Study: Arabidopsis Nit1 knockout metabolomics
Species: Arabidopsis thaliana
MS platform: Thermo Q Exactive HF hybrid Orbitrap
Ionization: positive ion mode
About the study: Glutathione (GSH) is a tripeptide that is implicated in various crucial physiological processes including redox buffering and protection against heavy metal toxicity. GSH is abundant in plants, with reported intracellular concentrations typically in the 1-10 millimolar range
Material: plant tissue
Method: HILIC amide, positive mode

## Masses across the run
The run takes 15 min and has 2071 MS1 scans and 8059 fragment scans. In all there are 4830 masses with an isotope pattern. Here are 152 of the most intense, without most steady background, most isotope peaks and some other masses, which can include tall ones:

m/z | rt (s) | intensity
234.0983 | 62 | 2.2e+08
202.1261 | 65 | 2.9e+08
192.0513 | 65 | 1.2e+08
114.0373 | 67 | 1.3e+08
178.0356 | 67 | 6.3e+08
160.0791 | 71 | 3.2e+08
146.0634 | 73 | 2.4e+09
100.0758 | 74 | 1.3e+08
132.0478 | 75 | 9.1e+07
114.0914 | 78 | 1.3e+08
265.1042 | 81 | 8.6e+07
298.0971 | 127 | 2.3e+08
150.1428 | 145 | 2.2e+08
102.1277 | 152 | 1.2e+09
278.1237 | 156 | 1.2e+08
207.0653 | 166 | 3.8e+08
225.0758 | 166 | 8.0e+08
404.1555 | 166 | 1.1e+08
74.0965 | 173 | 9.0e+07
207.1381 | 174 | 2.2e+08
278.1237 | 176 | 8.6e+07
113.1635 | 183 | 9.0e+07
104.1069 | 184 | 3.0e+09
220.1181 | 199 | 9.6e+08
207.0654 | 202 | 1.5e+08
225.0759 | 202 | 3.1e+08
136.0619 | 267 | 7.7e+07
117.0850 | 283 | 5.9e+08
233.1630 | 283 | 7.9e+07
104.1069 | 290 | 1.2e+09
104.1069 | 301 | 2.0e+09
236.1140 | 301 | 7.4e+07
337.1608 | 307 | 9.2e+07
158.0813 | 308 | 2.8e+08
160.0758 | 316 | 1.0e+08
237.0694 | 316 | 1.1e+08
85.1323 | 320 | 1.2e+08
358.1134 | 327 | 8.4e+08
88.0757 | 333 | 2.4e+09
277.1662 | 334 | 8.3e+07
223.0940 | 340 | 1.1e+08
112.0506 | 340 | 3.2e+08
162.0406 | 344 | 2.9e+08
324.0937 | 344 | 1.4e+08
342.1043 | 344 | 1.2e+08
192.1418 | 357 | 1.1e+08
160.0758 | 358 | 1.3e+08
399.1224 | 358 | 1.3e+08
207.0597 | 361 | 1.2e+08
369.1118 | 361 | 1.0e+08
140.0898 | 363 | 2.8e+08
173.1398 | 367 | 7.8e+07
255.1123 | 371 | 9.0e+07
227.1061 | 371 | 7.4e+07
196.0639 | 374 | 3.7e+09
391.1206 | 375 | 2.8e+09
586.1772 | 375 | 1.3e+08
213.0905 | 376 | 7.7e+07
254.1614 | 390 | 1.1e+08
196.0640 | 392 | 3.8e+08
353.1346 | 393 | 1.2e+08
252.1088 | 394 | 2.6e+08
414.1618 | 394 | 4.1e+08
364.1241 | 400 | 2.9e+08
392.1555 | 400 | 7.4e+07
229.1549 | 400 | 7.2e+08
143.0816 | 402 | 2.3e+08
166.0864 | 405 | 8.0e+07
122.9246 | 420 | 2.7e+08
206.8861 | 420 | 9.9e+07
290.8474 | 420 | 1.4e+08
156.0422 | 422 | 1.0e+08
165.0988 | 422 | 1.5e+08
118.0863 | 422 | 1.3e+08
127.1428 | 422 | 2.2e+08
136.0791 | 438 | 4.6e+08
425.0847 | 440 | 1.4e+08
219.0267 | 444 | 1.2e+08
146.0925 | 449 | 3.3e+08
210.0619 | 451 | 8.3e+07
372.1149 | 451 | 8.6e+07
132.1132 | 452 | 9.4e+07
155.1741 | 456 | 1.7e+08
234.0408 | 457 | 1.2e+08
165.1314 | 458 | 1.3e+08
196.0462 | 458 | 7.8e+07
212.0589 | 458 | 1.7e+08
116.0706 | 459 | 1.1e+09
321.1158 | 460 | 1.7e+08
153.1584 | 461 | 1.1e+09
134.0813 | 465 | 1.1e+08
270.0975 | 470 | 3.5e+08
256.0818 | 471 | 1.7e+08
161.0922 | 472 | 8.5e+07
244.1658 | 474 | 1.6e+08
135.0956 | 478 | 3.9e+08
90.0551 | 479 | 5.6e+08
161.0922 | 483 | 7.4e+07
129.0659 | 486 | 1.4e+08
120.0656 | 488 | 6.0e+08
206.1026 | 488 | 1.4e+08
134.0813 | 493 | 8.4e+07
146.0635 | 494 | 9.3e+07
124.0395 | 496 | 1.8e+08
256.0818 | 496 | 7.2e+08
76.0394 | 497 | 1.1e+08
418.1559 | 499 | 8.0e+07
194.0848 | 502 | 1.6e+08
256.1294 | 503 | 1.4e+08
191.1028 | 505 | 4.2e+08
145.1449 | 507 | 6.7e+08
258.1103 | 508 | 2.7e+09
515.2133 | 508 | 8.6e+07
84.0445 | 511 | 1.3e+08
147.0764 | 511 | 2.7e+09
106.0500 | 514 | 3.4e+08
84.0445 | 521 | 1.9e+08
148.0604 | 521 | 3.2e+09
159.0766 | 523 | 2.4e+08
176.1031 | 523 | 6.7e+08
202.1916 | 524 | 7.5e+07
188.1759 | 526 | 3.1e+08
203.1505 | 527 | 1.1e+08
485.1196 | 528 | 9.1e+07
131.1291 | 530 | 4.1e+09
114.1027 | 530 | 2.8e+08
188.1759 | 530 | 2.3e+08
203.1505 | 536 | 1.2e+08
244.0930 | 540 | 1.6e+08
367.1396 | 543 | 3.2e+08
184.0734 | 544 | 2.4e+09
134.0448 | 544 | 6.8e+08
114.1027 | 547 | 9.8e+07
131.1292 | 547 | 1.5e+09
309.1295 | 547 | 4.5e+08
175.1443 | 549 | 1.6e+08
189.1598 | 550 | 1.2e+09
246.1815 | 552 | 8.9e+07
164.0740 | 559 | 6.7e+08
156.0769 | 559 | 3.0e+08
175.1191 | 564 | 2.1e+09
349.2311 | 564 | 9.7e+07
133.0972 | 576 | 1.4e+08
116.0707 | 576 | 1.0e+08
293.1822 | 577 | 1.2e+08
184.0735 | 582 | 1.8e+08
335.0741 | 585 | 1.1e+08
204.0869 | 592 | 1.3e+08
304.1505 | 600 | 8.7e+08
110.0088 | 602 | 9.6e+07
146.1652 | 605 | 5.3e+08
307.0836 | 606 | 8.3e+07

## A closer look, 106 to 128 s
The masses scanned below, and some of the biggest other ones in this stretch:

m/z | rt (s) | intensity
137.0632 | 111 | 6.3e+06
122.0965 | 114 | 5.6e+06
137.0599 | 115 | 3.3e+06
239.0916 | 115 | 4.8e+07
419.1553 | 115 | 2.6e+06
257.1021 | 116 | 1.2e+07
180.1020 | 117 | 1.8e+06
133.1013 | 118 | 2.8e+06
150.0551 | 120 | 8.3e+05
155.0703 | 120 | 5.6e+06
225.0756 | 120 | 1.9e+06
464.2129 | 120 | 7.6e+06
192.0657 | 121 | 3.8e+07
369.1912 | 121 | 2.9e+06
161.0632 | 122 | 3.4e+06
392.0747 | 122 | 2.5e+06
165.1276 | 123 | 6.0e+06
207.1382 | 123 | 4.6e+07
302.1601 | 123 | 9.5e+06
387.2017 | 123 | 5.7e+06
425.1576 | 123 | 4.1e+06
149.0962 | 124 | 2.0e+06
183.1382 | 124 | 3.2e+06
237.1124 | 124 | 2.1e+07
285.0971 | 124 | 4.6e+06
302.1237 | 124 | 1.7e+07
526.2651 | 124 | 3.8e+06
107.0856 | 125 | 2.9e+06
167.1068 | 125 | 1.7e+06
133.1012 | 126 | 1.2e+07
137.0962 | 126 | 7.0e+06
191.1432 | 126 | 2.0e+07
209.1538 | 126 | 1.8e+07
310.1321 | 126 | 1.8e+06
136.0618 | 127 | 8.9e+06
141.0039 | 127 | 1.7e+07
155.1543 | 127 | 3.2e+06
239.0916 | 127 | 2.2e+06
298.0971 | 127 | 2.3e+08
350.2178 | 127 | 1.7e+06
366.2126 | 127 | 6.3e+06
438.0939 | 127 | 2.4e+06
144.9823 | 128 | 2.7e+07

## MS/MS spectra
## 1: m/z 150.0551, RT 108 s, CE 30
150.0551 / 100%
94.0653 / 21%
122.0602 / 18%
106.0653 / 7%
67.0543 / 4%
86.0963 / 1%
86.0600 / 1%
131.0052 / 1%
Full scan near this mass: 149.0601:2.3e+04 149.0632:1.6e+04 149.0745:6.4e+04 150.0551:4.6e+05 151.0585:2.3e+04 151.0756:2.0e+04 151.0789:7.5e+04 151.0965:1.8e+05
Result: Ion formula C8H8NO2+; adduct and structure open. Class: Pyridines and derivatives.
Assigned peaks: 150.0551 precursor; 122.0602 C7H8NO+; 106.0653 C7H8N+; 94.0653 C6H8N+; 67.0543 C5H7+

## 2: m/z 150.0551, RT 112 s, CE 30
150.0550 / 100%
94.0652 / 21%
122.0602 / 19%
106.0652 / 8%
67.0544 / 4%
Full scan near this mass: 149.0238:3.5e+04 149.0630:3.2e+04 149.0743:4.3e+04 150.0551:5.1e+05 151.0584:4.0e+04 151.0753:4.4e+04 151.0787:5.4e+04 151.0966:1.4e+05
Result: Ion formula C8H8NO2+; adduct and structure open.
Assigned peaks: 150.0550 precursor; 122.0602 C7H8NO+; 106.0652 C7H8N+; 94.0652 C6H8N+; 67.0544 C5H7+

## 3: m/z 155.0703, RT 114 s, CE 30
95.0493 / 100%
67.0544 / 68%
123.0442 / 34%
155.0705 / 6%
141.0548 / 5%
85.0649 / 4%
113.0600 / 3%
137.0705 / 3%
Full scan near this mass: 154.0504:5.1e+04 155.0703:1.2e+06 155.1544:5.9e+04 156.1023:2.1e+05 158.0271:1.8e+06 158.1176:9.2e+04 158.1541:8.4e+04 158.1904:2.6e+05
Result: Ion formula C8H11O3+; adduct and structure open.
Assigned peaks: 155.0705 precursor; 141.0548 C7H9O3+; 123.0442 C7H7O2+; 95.0493 C6H7O+; 85.0649 C5H9O+; 67.0544 C5H7+

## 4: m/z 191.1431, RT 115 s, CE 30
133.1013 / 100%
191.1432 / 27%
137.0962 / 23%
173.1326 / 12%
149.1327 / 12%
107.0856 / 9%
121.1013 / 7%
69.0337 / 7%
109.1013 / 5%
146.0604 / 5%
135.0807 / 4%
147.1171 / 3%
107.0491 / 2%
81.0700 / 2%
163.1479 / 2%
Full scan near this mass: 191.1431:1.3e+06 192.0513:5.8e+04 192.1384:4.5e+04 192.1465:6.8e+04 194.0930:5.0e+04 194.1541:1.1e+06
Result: Ion formula C13H19O+; adduct and structure open.
Assigned peaks: 191.1432 precursor; 173.1326 C13H17+; 149.1327 C11H17+; 137.0962 C9H13O+; 133.1013 C10H13+; 121.1013 C9H13+; 109.1013 C8H13+; 107.0856 C8H11+; 69.0337 C4H5O+

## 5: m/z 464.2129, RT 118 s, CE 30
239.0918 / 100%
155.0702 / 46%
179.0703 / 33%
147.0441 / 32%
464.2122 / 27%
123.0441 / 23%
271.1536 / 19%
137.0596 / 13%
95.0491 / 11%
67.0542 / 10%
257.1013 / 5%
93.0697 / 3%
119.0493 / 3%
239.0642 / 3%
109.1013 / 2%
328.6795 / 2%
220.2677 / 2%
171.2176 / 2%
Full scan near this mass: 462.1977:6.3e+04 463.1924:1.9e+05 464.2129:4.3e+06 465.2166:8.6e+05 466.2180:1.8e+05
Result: Tentative composition C20H34NO11+.
Assigned peaks: 464.2122 precursor; 271.1536 C14H23O5+; 257.1013 C12H17O6+; 239.0918 C12H15O5+; 179.0703 C10H11O3+; 155.0702 C8H11O3+; 147.0441 C9H7O2+; 137.0596 C8H9O2+; 123.0441 C7H7O2+; 95.0491 C6H7O+; 67.0542 C5H7+

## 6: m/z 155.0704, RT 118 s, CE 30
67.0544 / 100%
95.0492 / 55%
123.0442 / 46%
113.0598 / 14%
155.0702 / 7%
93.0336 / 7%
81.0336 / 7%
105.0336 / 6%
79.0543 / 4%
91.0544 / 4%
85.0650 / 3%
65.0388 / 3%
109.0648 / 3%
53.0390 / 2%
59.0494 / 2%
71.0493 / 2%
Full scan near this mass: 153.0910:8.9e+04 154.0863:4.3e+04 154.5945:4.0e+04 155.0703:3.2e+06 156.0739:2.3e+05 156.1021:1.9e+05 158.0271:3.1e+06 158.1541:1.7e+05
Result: Elutes with scan 5, whose fragments include this mass, so it may be a piece broken off in the ion source. Going by this scan only: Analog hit: Vanylglycol | COc1cc(C(O)CO)ccc1O | [M+H-H2O]+ | delta -12.0000 | -C. That gives C8H11O3+. Treat the relationship as a lead only.
Assigned peaks: 155.0702 precursor; 123.0442 C7H7O2+; 113.0598 C6H9O2+; 109.0648 C7H9O+; 95.0492 C6H7O+; 93.0336 C6H5O+; 91.0544 C7H7+; 81.0336 C5H5O+; 79.0543 C6H7+; 67.0544 C5H7+; 65.0388 C5H5+; 53.0390 C4H5+

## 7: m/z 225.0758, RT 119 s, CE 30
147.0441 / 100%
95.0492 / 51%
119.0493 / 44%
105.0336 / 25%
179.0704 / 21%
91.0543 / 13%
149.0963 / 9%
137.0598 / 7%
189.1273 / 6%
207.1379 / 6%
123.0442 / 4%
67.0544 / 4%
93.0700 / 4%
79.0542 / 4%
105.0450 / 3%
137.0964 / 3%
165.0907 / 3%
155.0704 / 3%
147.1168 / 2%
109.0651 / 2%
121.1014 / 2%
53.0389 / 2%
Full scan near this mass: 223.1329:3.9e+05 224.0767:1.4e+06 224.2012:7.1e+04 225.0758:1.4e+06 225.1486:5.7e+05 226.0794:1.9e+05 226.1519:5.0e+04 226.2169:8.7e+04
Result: C11H13O5+; most likely C11H12O5 as [M+H]+. No structure assigned.
Assigned peaks: 179.0704 C10H11O3+; 147.0441 C9H7O2+; 137.0598 C8H9O2+; 123.0442 C7H7O2+; 119.0493 C8H7O+; 105.0336 C7H5O+; 95.0492 C6H7O+; 91.0543 C7H7+

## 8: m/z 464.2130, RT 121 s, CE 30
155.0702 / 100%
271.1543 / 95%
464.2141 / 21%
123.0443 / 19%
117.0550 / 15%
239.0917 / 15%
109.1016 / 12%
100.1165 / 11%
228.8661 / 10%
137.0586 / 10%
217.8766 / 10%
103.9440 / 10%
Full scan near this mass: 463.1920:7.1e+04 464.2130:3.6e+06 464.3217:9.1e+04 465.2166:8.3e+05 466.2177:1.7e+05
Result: Tentative composition C20H34NO11+.
Assigned peaks: 464.2141 precursor; 271.1543 C14H23O5+; 239.0917 C12H15O5+; 155.0702 C8H11O3+; 123.0443 C7H7O2+; 117.0550 C5H9O3+; 109.1016 C8H13+

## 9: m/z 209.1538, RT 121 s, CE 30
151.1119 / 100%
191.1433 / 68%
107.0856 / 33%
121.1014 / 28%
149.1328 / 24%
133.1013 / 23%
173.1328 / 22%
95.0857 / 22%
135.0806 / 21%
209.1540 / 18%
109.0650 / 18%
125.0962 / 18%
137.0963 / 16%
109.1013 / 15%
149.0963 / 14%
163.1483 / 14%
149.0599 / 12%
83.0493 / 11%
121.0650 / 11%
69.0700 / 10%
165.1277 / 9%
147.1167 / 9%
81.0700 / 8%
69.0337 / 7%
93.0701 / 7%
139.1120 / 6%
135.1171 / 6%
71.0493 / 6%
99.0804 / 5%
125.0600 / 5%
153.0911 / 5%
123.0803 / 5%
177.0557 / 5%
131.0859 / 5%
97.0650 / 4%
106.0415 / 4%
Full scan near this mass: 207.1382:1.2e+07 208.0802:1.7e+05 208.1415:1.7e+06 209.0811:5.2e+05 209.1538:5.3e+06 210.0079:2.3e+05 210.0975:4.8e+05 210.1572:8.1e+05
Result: Ion formula C13H21O2+; adduct and structure open.
Assigned peaks: 209.1540 precursor; 191.1433 C13H19O+; 173.1328 C13H17+; 165.1277 C11H17O+; 163.1483 C12H19+; 153.0911 C9H13O2+; 151.1119 C10H15O+; 149.1328 C11H17+; 149.0963 C10H13O+; 147.1167 C11H15+; 139.1120 C9H15O+; 137.0963 C9H13O+; 135.1171 C10H15+; 135.0806 C9H11O+; 133.1013 C10H13+; 131.0859 C10H11+; 125.0962 C8H13O+; 125.0600 C7H9O2+; 123.0803 C8H11O+; 121.1014 C9H13+; 121.0650 C8H9O+; 109.1013 C8H13+; 109.0650 C7H9O+; 107.0856 C8H11+; 99.0804 C6H11O+; 97.0650 C6H9O+; 95.0857 C7H11+; 93.0701 C7H9+; 83.0493 C5H7O+; 81.0700 C6H9+; 71.0493 C4H7O+; 69.0700 C5H9+; 69.0337 C4H5O+

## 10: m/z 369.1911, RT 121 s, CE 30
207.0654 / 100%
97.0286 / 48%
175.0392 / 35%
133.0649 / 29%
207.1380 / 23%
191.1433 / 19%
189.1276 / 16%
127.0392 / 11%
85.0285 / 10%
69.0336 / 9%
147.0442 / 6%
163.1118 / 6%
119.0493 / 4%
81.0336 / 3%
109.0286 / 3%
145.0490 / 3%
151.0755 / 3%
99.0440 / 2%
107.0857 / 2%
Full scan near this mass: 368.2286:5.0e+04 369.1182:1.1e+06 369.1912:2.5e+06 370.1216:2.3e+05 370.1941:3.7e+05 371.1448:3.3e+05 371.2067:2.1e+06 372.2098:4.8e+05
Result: Tentative composition C19H29O7+.
Assigned peaks: 207.1380 C13H19O2+; 207.0654 C11H11O4+; 191.1433 C13H19O+; 189.1276 C13H17O+; 175.0392 C10H7O3+; 163.1118 C11H15O+; 147.0442 C9H7O2+; 133.0649 C9H9O+; 127.0392 C6H7O3+; 119.0493 C8H7O+; 97.0286 C5H5O2+; 85.0285 C4H5O2+; 69.0336 C4H5O+

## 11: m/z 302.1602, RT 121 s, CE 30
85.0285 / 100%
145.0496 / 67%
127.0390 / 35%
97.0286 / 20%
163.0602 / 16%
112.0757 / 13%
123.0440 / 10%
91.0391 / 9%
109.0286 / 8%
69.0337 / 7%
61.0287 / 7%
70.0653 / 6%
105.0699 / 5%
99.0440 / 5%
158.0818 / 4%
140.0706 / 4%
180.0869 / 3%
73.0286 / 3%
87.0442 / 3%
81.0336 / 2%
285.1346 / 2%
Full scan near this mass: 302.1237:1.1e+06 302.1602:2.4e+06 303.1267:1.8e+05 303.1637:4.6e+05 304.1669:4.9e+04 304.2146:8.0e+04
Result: Ion formula C14H24NO6+; adduct and structure open.
Assigned peaks: 163.0602 C6H11O5+; 145.0496 C6H9O4+; 127.0390 C6H7O3+; 123.0440 C7H7O2+; 109.0286 C6H5O2+; 105.0699 C8H9+; 99.0440 C5H7O2+; 97.0286 C5H5O2+; 91.0391 C3H7O3+; 85.0285 C4H5O2+; 69.0337 C4H5O+; 61.0287 C2H5O2+

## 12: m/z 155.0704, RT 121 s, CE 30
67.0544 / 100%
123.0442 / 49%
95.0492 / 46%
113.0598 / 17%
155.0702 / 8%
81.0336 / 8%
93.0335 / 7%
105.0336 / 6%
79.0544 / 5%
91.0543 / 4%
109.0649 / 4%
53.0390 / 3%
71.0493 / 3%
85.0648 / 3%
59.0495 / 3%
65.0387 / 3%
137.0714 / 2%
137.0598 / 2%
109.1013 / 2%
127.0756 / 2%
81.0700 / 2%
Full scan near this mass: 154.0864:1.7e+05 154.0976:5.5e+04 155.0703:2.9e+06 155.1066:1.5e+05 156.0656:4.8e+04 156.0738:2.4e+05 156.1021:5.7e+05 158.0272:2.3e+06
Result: Elutes with scan 5, whose fragments include this mass, so it may be a piece broken off in the ion source. Without that clue: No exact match. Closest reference: Vanylglycol, COc1cc(C(O)CO)ccc1O ([M+H-H2O]+ 167.0703), shifted by -12.0000 (-C). That gives C8H11O3+. The scaffold is a hypothesis.
Assigned peaks: 155.0702 precursor; 137.0598 C8H9O2+; 123.0442 C7H7O2+; 113.0598 C6H9O2+; 109.0649 C7H9O+; 95.0492 C6H7O+; 93.0335 C6H5O+; 91.0543 C7H7+; 81.0336 C5H5O+; 79.0544 C6H7+; 67.0544 C5H7+; 65.0387 C5H5+; 53.0390 C4H5+

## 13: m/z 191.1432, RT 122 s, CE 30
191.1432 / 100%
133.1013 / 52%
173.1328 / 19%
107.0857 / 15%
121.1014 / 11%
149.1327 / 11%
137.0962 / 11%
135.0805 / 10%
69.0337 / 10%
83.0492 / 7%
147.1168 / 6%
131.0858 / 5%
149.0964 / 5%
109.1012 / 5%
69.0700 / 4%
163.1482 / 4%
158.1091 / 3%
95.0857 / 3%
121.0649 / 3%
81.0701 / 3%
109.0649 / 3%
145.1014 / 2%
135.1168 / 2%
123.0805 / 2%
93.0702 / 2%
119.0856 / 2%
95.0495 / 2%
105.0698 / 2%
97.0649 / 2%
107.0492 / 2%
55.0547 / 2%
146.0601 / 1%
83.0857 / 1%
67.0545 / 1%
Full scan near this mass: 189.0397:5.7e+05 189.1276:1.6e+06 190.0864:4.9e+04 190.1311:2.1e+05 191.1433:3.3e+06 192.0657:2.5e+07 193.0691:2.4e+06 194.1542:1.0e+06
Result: Elutes with scan 9, whose fragments include this mass, so it may be a piece formed before the scan. From this scan alone: Ion formula C13H19O+; adduct and structure open. Possibly formed in the source.
Assigned peaks: 191.1432 precursor; 173.1328 C13H17+; 163.1482 C12H19+; 149.1327 C11H17+; 149.0964 C10H13O+; 147.1168 C11H15+; 145.1014 C11H13+; 137.0962 C9H13O+; 135.1168 C10H15+; 135.0805 C9H11O+; 133.1013 C10H13+; 131.0858 C10H11+; 123.0805 C8H11O+; 121.1014 C9H13+; 121.0649 C8H9O+; 119.0856 C9H11+; 109.1012 C8H13+; 109.0649 C7H9O+; 107.0857 C8H11+; 95.0857 C7H11+; 93.0702 C7H9+; 83.0492 C5H7O+; 81.0701 C6H9+; 69.0700 C5H9+; 69.0337 C4H5O+

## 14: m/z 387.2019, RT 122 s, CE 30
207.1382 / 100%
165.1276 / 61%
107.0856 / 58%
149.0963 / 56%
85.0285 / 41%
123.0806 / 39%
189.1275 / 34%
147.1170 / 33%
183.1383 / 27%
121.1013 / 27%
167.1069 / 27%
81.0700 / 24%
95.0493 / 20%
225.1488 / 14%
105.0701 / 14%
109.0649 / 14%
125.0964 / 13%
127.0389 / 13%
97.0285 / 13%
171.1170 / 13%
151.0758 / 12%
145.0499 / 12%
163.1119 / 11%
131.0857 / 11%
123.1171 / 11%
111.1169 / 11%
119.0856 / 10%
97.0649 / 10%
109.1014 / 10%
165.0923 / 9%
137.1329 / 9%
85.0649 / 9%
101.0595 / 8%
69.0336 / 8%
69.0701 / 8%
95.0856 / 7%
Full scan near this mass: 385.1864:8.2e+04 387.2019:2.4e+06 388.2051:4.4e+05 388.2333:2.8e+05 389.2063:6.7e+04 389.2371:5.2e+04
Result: Ion formula C19H31O8+; adduct and structure open.
Assigned peaks: 225.1488 C13H21O3+; 207.1382 C13H19O2+; 189.1275 C13H17O+; 183.1383 C11H19O2+; 171.1170 C13H15+; 167.1069 C10H15O2+; 165.1276 C11H17O+; 163.1119 C11H15O+; 151.0758 C9H11O2+; 149.0963 C10H13O+; 147.1170 C11H15+; 145.0499 C6H9O4+; 137.1329 C10H17+; 131.0857 C10H11+; 127.0389 C6H7O3+; 125.0964 C8H13O+; 123.1171 C9H15+; 123.0806 C8H11O+; 121.1013 C9H13+; 119.0856 C9H11+; 111.1169 C8H15+; 109.1014 C8H13+; 109.0649 C7H9O+; 107.0856 C8H11+; 105.0701 C8H9+; 101.0595 C5H9O2+; 97.0649 C6H9O+; 97.0285 C5H5O2+; 95.0856 C7H11+; 95.0493 C6H7O+; 85.0649 C5H9O+; 85.0285 C4H5O2+; 81.0700 C6H9+; 69.0701 C5H9+; 69.0336 C4H5O+

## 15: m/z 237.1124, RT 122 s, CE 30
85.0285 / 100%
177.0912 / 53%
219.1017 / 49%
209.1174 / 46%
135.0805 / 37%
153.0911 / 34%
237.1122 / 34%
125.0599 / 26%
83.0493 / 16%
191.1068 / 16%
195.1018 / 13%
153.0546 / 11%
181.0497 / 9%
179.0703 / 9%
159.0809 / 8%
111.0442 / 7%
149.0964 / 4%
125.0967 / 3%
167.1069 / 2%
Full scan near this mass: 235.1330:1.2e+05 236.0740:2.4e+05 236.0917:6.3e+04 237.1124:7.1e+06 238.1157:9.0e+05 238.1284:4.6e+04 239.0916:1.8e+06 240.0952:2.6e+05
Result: C13H17O4+; most likely C13H16O4 as [M+H]+. No structure assigned.
Assigned peaks: 237.1122 precursor; 219.1017 C13H15O3+; 209.1174 C12H17O3+; 195.1018 C11H15O3+; 191.1068 C12H15O2+; 181.0497 C9H9O4+; 179.0703 C10H11O3+; 177.0912 C11H13O2+; 159.0809 C11H11O+; 153.0911 C9H13O2+; 153.0546 C8H9O3+; 149.0964 C10H13O+; 135.0805 C9H11O+; 125.0599 C7H9O2+; 111.0442 C6H7O2+; 85.0285 C4H5O2+; 83.0493 C5H7O+
Candidates for C13H16O4 [M+H]+, with the chance of each: CC1(C)CC(=O)C2=C(C1)OC1OC(=O)CC21C 0.08; CC1(C)CC(=O)C2=C(C1)OC1(C)OC(=O)CC21 0.05; not listed 0.87

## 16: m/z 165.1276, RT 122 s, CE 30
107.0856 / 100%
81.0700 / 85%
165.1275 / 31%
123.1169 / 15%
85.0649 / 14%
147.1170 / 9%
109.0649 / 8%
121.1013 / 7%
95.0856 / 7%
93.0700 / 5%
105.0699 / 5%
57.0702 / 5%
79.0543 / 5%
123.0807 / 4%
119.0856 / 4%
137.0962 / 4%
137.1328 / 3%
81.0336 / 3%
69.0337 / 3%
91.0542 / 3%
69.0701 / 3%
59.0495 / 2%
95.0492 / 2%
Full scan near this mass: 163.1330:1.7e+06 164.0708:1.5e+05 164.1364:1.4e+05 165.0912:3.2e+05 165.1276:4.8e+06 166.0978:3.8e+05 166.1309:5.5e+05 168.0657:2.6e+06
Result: Ion formula C11H17O+; adduct and structure open.
Assigned peaks: 165.1275 precursor; 147.1170 C11H15+; 123.1169 C9H15+; 123.0807 C8H11O+; 121.1013 C9H13+; 109.0649 C7H9O+; 107.0856 C8H11+; 105.0699 C8H9+; 95.0856 C7H11+; 93.0700 C7H9+; 85.0649 C5H9O+; 81.0700 C6H9+; 79.0543 C6H7+; 57.0702 C4H9+

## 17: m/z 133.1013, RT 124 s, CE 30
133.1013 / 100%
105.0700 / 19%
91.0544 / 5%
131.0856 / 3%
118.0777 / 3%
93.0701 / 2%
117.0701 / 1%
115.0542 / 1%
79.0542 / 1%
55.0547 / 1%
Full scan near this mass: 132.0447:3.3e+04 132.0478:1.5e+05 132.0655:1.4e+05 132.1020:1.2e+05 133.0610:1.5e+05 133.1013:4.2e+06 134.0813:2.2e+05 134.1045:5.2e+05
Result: Elutes with scan 4, which has this ion among its fragments, so it may be a piece broken off in the ion source. From this scan alone: Ion formula C10H13+; adduct and structure open.
Assigned peaks: 133.1013 precursor; 118.0777 C9H10+•; 117.0701 C9H9+; 105.0700 C8H9+; 93.0701 C7H9+; 91.0544 C7H7+; 79.0542 C6H7+; 55.0547 C4H7+

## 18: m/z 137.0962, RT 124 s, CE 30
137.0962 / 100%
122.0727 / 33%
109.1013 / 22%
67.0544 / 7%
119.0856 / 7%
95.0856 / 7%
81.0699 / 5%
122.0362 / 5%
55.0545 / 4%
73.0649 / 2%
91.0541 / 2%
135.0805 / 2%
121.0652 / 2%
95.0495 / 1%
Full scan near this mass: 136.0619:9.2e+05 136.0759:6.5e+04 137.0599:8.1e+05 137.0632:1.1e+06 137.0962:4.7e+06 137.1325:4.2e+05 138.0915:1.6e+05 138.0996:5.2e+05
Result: Elutes with scan 4, which has this ion among its fragments, so it may be a piece formed before the scan. Going by this scan only: Ion formula C9H13O+; adduct and structure open.
Assigned peaks: 137.0962 precursor; 122.0727 C8H10O+•; 121.0652 C8H9O+; 119.0856 C9H11+; 109.1013 C8H13+; 95.0856 C7H11+; 91.0541 C7H7+; 81.0699 C6H9+; 73.0649 C4H9O+; 67.0544 C5H7+; 55.0545 C4H7+

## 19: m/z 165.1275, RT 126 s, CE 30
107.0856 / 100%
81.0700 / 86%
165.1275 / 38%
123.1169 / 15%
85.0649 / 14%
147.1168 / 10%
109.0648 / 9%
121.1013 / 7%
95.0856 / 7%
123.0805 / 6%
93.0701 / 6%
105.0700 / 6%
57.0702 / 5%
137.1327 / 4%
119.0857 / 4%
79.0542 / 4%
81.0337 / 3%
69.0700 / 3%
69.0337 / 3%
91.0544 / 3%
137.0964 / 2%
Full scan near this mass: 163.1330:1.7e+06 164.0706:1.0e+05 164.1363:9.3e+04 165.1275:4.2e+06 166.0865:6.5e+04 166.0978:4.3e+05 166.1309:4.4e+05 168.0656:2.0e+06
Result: Ion formula C11H17O+; adduct and structure open.
Assigned peaks: 165.1275 precursor; 147.1168 C11H15+; 137.1327 C10H17+; 123.1169 C9H15+; 123.0805 C8H11O+; 121.1013 C9H13+; 119.0857 C9H11+; 109.0648 C7H9O+; 107.0856 C8H11+; 105.0700 C8H9+; 95.0856 C7H11+; 93.0701 C7H9+; 85.0649 C5H9O+; 81.0700 C6H9+; 57.0702 C4H9+

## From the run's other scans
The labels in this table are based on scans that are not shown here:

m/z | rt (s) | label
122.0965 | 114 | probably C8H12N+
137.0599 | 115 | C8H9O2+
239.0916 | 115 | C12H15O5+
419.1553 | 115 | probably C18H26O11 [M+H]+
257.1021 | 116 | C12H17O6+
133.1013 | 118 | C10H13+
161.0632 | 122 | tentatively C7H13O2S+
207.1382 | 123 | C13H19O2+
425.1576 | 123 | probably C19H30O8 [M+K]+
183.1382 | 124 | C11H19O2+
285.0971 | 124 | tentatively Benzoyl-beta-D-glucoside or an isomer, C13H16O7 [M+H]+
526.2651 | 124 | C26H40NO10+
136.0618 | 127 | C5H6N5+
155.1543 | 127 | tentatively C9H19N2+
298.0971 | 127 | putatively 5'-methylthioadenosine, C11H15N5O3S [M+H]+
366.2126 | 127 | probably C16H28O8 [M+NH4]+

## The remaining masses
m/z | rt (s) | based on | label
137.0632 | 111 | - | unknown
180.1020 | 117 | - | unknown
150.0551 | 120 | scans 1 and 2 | C8H8NO2+
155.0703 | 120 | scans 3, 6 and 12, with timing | C8H11O3+, probably an in-source fragment of the molecule that gives 464.2129 (tentatively C20H34NO11+)
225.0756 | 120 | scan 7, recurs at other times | probably C11H12O5 [M+H]+ (perhaps background, or a peak's tail)
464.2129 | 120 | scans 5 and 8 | tentatively C20H34NO11+
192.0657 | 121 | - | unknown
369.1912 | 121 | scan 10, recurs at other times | tentatively C19H29O7+ (perhaps background, or a peak's tail)
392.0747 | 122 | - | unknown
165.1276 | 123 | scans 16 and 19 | C11H17O+
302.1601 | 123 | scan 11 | C14H24NO6+
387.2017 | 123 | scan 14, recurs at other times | C19H31O8+ (perhaps background, or a peak's tail)
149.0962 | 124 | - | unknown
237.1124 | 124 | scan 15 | probably C13H16O4 [M+H]+
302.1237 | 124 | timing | probably [M+NH4]+ of the molecule that gives 285.0971 (tentatively Benzoyl-beta-D-glucoside or an isomer)
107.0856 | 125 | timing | probably an in-source fragment of the molecule that gives 209.1538 (C13H21O2+)
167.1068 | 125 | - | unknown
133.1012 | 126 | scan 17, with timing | C10H13+, probably an in-source fragment of the molecule that gives 209.1538 (C13H21O2+)
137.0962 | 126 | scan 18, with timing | C9H13O+, probably an in-source fragment of the molecule that gives 209.1538 (C13H21O2+)
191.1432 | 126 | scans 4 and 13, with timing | C13H19O+, probably an in-source fragment of the molecule that gives 209.1538 (C13H21O2+)
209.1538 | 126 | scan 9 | C13H21O2+
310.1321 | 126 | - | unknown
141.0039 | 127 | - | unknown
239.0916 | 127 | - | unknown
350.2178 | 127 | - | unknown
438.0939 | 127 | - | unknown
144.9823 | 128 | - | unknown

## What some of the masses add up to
- At 124 s, 2 masses probably come from one molecule, tentatively Benzoyl-beta-D-glucoside or an isomer (C13H16O7): 285.0971 [M+H]+ and 302.1237 [M+NH4]+.